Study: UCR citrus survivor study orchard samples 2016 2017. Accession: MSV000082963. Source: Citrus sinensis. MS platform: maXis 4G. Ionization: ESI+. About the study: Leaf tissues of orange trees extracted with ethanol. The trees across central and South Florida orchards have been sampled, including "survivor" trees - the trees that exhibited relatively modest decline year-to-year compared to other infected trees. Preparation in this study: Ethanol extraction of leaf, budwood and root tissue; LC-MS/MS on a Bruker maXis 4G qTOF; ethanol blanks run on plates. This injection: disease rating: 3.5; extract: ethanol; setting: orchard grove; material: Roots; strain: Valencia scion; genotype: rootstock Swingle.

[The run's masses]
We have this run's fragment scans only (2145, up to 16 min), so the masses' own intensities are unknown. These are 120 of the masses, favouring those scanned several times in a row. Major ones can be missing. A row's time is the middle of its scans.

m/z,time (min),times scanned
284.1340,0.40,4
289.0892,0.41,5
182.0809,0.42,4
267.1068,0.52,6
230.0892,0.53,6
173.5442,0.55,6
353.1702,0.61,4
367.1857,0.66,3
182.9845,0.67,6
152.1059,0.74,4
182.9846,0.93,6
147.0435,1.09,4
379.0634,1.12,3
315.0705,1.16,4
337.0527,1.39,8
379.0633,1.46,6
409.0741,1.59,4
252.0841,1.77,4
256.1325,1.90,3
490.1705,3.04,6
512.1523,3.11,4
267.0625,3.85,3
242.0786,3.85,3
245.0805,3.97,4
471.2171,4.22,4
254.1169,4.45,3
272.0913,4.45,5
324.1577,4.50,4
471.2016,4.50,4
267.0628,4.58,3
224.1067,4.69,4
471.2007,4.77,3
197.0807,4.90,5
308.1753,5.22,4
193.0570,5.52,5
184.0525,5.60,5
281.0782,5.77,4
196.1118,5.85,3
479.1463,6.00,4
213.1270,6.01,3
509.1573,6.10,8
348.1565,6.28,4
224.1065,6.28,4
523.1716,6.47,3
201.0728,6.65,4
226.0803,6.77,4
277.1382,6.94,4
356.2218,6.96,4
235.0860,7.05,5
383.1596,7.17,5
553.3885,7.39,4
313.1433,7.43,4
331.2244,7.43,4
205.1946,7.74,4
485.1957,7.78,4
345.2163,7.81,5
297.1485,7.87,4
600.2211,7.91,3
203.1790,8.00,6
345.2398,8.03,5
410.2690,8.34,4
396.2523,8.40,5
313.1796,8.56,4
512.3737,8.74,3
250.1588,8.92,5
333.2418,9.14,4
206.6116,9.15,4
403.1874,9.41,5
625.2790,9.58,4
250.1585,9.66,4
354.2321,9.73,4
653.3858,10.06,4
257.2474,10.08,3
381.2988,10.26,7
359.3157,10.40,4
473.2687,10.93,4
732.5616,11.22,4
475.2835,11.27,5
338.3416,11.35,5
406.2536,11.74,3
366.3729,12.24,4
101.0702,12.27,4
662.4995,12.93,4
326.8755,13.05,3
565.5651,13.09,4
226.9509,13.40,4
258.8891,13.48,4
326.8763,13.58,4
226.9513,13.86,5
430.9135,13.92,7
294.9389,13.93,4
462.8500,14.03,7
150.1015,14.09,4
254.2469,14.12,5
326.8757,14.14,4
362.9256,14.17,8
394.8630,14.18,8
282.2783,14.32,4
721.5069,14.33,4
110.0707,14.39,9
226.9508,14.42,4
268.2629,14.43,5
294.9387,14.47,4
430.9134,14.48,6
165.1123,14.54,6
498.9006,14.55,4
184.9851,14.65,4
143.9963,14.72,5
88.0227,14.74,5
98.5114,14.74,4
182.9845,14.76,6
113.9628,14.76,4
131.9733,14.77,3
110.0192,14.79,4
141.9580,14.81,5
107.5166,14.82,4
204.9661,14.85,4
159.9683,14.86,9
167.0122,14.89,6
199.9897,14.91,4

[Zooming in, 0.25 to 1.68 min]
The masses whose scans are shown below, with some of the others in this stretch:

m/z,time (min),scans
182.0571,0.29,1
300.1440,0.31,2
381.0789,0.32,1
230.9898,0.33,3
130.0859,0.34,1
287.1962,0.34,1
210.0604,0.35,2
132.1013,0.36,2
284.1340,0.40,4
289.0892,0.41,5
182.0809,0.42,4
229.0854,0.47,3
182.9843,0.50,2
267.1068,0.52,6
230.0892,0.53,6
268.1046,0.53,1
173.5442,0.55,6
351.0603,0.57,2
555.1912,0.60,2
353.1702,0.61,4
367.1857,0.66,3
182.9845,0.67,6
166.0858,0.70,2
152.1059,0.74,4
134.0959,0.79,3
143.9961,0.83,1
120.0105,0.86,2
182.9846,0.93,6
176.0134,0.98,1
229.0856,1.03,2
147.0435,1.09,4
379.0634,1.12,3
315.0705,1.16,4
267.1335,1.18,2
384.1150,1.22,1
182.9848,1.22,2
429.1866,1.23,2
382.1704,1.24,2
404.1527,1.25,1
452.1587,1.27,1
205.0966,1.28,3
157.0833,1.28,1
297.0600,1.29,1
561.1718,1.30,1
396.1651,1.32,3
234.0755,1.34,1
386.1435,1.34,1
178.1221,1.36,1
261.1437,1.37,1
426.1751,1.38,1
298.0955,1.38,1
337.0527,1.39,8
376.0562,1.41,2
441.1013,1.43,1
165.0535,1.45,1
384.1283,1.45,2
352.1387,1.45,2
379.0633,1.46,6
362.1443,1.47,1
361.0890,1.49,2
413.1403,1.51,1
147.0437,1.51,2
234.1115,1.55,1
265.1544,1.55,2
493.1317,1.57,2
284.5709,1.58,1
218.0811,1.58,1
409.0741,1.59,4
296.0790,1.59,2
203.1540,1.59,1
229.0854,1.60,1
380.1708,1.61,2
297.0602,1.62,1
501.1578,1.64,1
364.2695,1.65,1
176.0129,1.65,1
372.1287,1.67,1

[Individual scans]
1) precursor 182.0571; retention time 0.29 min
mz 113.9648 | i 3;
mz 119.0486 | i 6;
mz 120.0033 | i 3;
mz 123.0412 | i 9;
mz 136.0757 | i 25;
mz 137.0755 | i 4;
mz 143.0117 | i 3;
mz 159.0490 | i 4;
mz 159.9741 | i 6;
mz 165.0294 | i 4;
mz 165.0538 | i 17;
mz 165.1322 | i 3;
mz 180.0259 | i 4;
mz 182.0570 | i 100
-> Neutral losses: NH3 to 165.0294.

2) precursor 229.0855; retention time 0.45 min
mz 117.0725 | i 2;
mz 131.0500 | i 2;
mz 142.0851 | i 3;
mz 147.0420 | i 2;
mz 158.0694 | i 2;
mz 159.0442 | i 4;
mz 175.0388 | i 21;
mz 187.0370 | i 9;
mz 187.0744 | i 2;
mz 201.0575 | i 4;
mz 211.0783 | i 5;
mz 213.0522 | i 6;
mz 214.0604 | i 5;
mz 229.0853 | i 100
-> Ion C14H13O3+, likely [M+H]+ of C14H12O3; structure open. (p = 0.94).
Possible structures for C14H12O3 [M+H]+ (probability):
  Seselin, CC1(C)C=Cc2c(ccc3ccc(=O)oc23)O1, p=0.19
  Xanthyletin, CC1(C)C=Cc2cc3ccc(=O)oc3cc2O1, p=0.11
  other, p=0.70

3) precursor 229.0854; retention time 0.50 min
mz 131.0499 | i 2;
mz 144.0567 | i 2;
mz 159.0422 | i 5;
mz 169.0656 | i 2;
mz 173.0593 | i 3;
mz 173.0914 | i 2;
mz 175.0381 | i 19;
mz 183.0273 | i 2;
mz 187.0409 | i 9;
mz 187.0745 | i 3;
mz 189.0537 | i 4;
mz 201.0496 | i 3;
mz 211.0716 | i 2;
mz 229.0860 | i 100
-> Ion formula C14H13O3+; adduct and structure open. (p = 1.00)

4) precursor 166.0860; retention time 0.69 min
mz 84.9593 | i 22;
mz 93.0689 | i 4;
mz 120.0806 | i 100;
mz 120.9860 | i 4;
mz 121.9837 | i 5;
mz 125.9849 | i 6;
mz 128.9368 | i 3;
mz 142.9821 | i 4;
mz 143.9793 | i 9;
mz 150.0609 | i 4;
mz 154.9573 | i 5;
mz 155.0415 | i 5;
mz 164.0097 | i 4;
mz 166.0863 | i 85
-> Ion C9H12NO2+, likely [M+H]+ of C9H11NO2; structure open. (p = 0.93).
Possible structures for C9H8O2 [M+NH4]+ (probability):
  Cinnamic acid, O=C(O)C=Cc1ccccc1, p=0.17
  other, p=0.83

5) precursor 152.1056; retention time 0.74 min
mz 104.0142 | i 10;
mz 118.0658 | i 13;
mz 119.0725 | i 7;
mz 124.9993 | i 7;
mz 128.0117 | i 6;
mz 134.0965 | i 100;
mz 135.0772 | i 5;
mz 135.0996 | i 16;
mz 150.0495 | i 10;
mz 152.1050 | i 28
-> Ion C9H14NO+, likely [M+H]+ of C9H13NO; structure open. (p = 0.96).
Possible structures for C9H13NO [M+H]+ (probability):
  Halostachine, CNCC(O)c1ccccc1, p=0.20
  5-ethyl-2-pyridineethanol, CCc1ccc(CCO)nc1, p=0.06
  Cathine, CC(N)C(O)c1ccccc1, p=0.04
  other, p=0.70

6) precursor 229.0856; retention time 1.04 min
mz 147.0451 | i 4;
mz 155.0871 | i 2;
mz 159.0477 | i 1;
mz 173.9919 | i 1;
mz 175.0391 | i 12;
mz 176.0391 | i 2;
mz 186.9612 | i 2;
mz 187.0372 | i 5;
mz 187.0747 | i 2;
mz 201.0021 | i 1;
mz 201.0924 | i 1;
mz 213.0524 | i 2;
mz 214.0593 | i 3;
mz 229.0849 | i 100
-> Ion formula C14H13O3+; adduct and structure open. (p = 0.99).
Possible structures (probability):
  angenomalin, C=C(C)C1Cc2c(ccc3ccc(=O)oc23)O1 as [M+H]+, p=0.11
  2-prop-1-en-2-yl-2,3-dihydrofuro[2,3-g]chromen-6-one, C=C(C)C1Cc2cc3oc(=O)ccc3cc2O1 as [M+H]+, p=0.10
  Marmesin, CC(C)(O)C1Cc2cc3ccc(=O)oc3cc2O1 as [M+H-H2O]+, p=0.10
  other, p=0.69

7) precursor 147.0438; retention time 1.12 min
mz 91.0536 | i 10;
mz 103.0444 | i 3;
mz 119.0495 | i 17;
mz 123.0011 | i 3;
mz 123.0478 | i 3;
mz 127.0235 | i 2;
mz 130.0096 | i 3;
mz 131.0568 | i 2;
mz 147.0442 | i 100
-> Ion formula C9H7O2+; adduct and structure open. (p = 0.99)

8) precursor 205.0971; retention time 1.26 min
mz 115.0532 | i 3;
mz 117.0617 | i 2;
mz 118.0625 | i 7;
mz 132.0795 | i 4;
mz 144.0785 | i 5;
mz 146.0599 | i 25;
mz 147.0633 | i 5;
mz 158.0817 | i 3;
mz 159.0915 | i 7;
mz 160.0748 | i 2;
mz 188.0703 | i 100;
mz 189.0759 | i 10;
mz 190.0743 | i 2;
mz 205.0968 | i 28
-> [M+H]+, C11H12N2O2, NC(Cc1c[nH]c2ccccc12)C(=O)O, Tryptophan [level 2] The spectrum does not separate it from O=C(O)CNCc1c[nH]c2ccccc12.

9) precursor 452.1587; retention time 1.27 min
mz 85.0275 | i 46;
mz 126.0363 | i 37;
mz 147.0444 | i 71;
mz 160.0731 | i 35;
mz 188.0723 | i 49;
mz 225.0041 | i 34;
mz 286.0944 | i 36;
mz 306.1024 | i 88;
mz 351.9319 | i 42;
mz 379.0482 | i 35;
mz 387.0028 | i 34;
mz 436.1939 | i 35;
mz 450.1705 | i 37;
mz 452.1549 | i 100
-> Neutral losses: C6H10O4 to 306.1024.

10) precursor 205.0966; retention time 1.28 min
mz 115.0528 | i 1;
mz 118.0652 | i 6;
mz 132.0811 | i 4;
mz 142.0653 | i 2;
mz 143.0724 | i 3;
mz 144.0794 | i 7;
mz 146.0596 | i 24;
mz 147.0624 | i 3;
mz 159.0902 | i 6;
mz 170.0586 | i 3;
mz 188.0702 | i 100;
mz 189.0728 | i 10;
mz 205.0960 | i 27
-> [M+H]+, C11H12N2O2, NC(Cc1c[nH]c2ccccc12)C(=O)O, Tryptophan [level 2] Ambiguous: O=C(O)CNCc1c[nH]c2ccccc12 fits too.

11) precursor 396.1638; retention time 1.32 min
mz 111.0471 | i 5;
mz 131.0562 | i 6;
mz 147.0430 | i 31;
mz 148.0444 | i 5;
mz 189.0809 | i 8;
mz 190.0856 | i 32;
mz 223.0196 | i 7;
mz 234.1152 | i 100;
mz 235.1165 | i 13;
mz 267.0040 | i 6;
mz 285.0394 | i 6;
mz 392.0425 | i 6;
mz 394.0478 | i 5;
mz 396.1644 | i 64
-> Ion formula C19H26NO8+; adduct and structure open. A better scan would help confirm this.

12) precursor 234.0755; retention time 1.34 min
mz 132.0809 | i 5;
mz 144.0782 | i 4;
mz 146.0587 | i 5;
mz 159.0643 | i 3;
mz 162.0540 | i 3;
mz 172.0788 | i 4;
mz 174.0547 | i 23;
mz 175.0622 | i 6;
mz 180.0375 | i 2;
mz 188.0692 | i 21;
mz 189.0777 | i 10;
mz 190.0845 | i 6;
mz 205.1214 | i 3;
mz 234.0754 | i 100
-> Ion C12H12NO4+, likely [M+H]+ of C12H11NO4; structure open. (p = 0.92)

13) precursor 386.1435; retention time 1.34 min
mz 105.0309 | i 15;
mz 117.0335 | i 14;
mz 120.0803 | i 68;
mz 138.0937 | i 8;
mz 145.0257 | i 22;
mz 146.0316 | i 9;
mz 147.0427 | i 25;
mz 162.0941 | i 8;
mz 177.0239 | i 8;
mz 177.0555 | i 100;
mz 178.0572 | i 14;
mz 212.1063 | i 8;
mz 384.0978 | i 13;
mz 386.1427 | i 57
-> Ion C17H24NO9+, likely [M+H]+ of C17H23NO9; structure open. A better scan would help confirm this. (p = 0.87).
Possible structures for C17H23NO9 [M+H]+ (probability):
  NCCc1ccc(OC2OC(COC(=O)CC(=O)O)C(O)C(O)C2O)cc1 (in silico), p=0.16
  other, p=0.84

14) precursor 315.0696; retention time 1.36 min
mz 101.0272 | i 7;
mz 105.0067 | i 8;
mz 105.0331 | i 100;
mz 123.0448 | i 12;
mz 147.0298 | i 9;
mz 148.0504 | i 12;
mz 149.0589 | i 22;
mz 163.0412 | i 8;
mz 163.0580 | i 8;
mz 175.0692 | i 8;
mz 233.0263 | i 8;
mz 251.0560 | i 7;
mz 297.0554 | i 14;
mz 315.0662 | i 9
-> Tentative composition C13H15O9+. A better scan would help confirm this. (p = 0.78)

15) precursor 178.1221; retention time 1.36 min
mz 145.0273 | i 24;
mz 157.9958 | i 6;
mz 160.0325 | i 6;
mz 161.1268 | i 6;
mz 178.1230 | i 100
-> Ion formula C11H16NO+; adduct and structure open. A better scan would help confirm this.

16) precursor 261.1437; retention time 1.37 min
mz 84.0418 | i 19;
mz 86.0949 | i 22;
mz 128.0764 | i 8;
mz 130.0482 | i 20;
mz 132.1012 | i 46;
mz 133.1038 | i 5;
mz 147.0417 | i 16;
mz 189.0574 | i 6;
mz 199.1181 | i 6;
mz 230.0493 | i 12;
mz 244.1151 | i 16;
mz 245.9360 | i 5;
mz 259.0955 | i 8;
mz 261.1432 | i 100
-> [M+H]+ of C11H20N2O5; a weak lead is gamma-Glutamylleucine, CC(C)CC(NC(=O)CCC(N)C(=O)O)C(=O)O or something close to it. (p = 0.57).
Possible structures for C11H20N2O5 [M+H]+ (probability):
  gamma-Glutamylleucine, CC(C)CC(NC(=O)CCC(N)C(=O)O)C(=O)O, p=0.31
  gamma-Glu-Ile, CCC(C)C(NC(=O)CCC(N)C(=O)O)C(=O)O, p=0.27
  2-[[(4S)-4-amino-4-carboxybutanoyl]amino]hexanoic acid, CCCCC(NC(=O)CCC(N)C(=O)O)C(=O)O, p=0.07
  other, p=0.35

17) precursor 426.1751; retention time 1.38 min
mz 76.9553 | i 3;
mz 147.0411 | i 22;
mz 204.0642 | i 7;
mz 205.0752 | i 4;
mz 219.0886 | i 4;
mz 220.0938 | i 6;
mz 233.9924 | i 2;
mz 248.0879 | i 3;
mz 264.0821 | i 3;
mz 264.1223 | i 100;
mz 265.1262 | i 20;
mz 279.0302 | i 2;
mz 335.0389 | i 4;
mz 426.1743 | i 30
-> Ion C20H28NO9+, likely [M+H]+ of C20H27NO9; structure open. (p = 0.84)

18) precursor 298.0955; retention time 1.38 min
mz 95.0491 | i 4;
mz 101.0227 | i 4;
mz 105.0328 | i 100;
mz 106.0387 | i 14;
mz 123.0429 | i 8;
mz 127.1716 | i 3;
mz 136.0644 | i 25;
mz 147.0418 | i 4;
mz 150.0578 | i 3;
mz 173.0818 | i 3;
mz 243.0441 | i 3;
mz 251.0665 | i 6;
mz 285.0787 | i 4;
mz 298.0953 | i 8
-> Likely 5'-methylthioadenosine, CSCC1OC(n2cnc3c(N)ncnc32)C(O)C1O (C11H15N5O3S, [M+H]+). A better scan would help confirm this. (p = 0.73).
Possible structures for C11H15N5O3S [M+H]+ (probability):
  5'-methylthioadenosine, CSCC1OC(n2cnc3c(N)ncnc32)C(O)C1O, p=0.73
  other, p=0.27

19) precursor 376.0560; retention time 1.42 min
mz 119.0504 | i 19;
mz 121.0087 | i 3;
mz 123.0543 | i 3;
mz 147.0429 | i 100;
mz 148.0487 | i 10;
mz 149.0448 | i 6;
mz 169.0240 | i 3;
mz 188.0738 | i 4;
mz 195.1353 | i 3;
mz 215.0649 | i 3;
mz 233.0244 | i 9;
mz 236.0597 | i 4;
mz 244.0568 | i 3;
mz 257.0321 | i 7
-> No confident match or formula.

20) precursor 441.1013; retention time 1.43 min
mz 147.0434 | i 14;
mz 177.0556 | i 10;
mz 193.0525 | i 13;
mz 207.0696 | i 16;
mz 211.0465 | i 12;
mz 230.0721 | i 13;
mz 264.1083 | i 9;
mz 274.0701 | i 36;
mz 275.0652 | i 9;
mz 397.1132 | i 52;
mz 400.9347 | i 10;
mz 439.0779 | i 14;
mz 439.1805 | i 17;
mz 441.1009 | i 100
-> Tentative composition C17H22NaO12+. A better scan would help confirm this.

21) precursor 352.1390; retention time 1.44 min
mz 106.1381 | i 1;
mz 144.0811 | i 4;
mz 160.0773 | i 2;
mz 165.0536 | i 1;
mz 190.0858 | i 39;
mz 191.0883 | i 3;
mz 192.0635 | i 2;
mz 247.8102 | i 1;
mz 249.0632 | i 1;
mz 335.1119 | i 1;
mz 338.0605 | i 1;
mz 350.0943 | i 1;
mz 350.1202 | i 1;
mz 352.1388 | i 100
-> Ion C17H22NO7+, likely [M+H]+ of C17H21NO7; structure open. (p = 0.94). Class: Quinolines and derivatives.
Possible structures for C17H21NO7 [M+H]+ (probability):
  Cn1c(=O)cc(COC2OC(CO)C(O)C(O)C2O)c2ccccc21 (in silico), p=0.09
  Cn1c(COC2OC(CO)C(O)C(O)C2O)cc(=O)c2ccccc21 (in silico), p=0.08
  other, p=0.83

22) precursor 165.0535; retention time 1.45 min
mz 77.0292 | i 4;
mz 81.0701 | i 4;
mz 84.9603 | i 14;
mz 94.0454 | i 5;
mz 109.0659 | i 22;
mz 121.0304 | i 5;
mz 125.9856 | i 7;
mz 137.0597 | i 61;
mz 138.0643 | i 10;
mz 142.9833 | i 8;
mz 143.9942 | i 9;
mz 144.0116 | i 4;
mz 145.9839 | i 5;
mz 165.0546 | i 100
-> Ion formula C9H9O3+; adduct and structure open. A better scan would help confirm this.

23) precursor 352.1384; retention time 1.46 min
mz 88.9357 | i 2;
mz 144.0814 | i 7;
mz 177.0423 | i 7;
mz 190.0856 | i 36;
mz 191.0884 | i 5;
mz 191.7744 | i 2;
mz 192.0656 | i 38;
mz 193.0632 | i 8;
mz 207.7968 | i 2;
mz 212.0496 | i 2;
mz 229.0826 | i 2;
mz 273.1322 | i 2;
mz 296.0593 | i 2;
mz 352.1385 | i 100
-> Tentative composition C17H22NO7+. (p = 0.68)

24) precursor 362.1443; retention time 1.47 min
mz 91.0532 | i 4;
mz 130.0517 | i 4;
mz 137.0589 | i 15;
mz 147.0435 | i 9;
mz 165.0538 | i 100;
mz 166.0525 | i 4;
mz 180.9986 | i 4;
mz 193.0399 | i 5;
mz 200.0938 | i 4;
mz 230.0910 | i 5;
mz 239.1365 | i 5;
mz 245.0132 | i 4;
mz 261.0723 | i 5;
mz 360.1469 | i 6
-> Tentative composition C15H24NO9+. Another ion of the same compound would help confirm this. (p = 0.71)

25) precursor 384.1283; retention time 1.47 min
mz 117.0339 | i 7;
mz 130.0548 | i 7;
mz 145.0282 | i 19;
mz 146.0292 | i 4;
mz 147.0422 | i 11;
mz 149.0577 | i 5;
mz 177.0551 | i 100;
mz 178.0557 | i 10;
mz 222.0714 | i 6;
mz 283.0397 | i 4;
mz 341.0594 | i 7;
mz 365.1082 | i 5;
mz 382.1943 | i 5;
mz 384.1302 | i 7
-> Tentative composition C17H22NO9+. A better scan would help confirm this. (p = 0.82)

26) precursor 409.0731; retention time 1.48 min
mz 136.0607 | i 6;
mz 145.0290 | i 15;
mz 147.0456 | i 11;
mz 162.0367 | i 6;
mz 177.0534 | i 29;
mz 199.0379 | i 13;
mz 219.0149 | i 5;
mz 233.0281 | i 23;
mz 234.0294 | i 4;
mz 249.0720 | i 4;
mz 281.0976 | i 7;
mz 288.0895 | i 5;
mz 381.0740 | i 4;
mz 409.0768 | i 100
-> Tentative formulas, best first: C14H21N2O8S2+, score 0.21.

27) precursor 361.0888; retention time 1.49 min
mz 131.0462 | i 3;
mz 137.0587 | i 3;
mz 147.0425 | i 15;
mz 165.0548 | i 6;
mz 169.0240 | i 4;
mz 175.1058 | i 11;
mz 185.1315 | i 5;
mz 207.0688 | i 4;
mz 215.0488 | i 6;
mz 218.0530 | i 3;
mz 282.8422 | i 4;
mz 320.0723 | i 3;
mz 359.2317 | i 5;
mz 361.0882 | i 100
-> Tentative composition C16H18NaO8+. A better scan would help confirm this.

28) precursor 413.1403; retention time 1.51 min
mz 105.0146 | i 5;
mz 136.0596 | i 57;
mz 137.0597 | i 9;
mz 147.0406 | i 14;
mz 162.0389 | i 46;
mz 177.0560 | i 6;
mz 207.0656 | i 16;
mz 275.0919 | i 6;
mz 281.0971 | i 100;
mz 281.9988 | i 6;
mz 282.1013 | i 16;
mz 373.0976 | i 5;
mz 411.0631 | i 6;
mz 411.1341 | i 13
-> Likely N6-Threonylcarbamoyladenosine, CC(O)C(NC(=O)Nc1ncnc2c1ncn2C1OC(CO)C(O)C1O)C(=O)O (C15H20N6O8, [M+H]+). (p = 0.75).
Possible structures for C15H20N6O8 [M+H]+ (probability):
  N6-Threonylcarbamoyladenosine, CC(O)C(NC(=O)Nc1ncnc2c1ncn2C1OC(CO)C(O)C1O)C(=O)O, p=0.75
  CC(O)C(N)C(=O)OC(=O)Nc1ncnc2c1ncn2C1OC(CO)C(O)C1O, p=0.04
  other, p=0.21

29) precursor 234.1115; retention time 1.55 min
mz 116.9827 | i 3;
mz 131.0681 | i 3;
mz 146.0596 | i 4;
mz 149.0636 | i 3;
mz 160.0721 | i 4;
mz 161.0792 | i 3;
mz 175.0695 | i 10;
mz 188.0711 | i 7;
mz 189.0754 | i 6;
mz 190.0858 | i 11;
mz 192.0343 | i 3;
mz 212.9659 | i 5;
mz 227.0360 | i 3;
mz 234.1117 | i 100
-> Tentative composition C13H16NO3+.

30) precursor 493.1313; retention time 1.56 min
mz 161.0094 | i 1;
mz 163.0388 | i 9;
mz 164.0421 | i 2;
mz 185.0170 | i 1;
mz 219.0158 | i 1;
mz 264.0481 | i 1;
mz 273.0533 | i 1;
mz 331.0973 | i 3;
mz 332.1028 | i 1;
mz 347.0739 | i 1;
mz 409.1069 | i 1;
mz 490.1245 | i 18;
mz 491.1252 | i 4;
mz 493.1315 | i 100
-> Ion formula C21H26NaO12+; adduct and structure open.

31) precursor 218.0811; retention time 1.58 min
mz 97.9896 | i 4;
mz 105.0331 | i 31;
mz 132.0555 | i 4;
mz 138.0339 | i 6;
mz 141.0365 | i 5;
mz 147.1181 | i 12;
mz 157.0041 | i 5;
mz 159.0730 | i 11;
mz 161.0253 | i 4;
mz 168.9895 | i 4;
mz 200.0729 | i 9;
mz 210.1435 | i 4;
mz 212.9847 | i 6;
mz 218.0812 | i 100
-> Tentative composition C12H12NO3+.

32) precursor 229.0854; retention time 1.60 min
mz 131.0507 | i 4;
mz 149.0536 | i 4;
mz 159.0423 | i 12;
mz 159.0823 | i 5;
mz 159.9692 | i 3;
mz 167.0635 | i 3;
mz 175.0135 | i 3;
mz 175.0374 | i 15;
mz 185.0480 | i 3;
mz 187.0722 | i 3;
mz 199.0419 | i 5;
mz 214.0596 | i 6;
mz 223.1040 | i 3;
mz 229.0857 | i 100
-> Ion formula C14H13O3+; adduct and structure open.

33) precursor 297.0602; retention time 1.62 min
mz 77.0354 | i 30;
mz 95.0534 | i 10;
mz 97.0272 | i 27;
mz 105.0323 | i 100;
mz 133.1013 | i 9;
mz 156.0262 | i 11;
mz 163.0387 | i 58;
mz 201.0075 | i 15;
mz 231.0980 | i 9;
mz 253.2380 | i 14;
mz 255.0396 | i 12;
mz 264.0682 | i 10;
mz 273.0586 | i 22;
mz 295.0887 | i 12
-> Tentative composition C13H13O8+. (p = 0.53)

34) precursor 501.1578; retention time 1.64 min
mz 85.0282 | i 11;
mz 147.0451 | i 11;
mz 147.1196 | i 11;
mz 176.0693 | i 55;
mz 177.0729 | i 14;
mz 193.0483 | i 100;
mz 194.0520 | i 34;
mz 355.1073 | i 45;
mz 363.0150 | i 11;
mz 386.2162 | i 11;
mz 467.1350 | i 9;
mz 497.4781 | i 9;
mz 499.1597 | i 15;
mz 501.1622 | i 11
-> Ion C22H29O13+, likely [M+H]+ of C22H28O13; structure open.

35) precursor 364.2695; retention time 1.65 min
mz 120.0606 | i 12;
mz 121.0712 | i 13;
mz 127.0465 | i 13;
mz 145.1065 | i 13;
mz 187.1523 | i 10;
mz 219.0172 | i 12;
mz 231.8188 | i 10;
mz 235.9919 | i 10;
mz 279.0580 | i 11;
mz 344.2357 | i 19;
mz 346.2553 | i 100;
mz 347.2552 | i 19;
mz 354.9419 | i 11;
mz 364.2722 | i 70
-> Tentative formulas, best first: C18H38NO6+, score 0.45. Neutral losses: H2O to 346.2553. Fragments with one fitting formula: 145.1065 C5H13N4O+.

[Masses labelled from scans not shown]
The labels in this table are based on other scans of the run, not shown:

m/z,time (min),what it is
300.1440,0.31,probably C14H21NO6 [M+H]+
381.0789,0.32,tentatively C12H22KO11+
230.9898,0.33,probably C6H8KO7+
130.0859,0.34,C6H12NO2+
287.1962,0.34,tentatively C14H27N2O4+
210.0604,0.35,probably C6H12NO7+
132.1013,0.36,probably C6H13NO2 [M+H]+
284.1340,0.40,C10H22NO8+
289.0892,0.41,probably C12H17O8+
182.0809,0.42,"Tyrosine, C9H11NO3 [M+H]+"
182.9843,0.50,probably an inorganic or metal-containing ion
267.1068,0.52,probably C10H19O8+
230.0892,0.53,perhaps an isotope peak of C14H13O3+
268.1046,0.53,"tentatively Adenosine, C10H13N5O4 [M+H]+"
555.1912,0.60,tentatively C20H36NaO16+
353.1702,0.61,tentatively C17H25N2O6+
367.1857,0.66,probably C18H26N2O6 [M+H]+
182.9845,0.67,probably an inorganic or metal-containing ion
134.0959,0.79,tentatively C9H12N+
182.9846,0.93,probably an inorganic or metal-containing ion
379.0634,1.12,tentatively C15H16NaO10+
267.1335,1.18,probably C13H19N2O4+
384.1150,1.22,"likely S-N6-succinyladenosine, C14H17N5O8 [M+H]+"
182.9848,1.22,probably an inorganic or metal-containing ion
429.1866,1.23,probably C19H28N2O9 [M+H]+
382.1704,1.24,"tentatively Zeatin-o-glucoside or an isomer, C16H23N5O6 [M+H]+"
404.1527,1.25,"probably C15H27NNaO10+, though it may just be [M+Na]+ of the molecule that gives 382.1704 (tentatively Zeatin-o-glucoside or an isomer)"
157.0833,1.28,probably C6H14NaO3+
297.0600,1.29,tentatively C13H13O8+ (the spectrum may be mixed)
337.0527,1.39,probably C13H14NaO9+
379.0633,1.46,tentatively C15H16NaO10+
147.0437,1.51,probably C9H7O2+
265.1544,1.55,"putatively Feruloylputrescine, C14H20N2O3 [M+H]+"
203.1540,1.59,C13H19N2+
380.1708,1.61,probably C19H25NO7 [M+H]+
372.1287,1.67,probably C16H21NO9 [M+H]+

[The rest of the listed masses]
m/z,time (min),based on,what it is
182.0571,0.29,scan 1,unknown
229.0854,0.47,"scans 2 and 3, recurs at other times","probably C14H12O3 [M+H]+ (perhaps background, or a peak's tail)"
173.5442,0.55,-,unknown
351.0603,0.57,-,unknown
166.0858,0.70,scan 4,probably C9H11NO2 [M+H]+
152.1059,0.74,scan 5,probably C9H13NO [M+H]+
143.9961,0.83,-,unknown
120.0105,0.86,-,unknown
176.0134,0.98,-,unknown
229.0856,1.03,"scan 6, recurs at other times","C14H13O3+ (perhaps background, or a peak's tail)"
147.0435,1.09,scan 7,C9H7O2+
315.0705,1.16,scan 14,tentatively C13H15O9+
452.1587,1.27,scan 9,unknown
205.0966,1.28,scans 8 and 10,"putatively Tryptophan or an isomer, C11H12N2O2 [M+H]+"
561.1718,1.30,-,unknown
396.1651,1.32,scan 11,probably C19H26NO8+
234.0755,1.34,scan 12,probably C12H11NO4 [M+H]+
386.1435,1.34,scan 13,probably C17H23NO9 [M+H]+
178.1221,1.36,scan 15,probably C11H16NO+
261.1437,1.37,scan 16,"tentatively gamma-Glutamylleucine or an isomer, C11H20N2O5 [M+H]+"
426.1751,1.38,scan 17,probably C20H27NO9 [M+H]+
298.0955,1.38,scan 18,"likely 5'-methylthioadenosine, C11H15N5O3S [M+H]+"
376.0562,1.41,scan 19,unknown
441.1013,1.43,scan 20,tentatively C17H22NaO12+
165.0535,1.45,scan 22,probably C9H9O3+
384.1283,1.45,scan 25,tentatively C17H22NO9+
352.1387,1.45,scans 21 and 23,probably C17H21NO7 [M+H]+
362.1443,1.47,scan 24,tentatively C15H24NO9+
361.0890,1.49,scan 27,tentatively C16H18NaO8+
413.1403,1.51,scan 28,"likely N6-Threonylcarbamoyladenosine, C15H20N6O8 [M+H]+"
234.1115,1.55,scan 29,tentatively C13H16NO3+
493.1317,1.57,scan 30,probably C21H26NaO12+
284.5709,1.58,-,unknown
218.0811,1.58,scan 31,tentatively C12H12NO3+
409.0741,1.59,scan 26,unknown
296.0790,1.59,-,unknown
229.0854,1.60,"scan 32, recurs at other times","probably C14H13O3+ (perhaps background, or a peak's tail)"
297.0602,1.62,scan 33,tentatively C13H13O8+
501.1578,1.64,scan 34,probably C22H28O13 [M+H]+
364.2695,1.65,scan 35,unknown
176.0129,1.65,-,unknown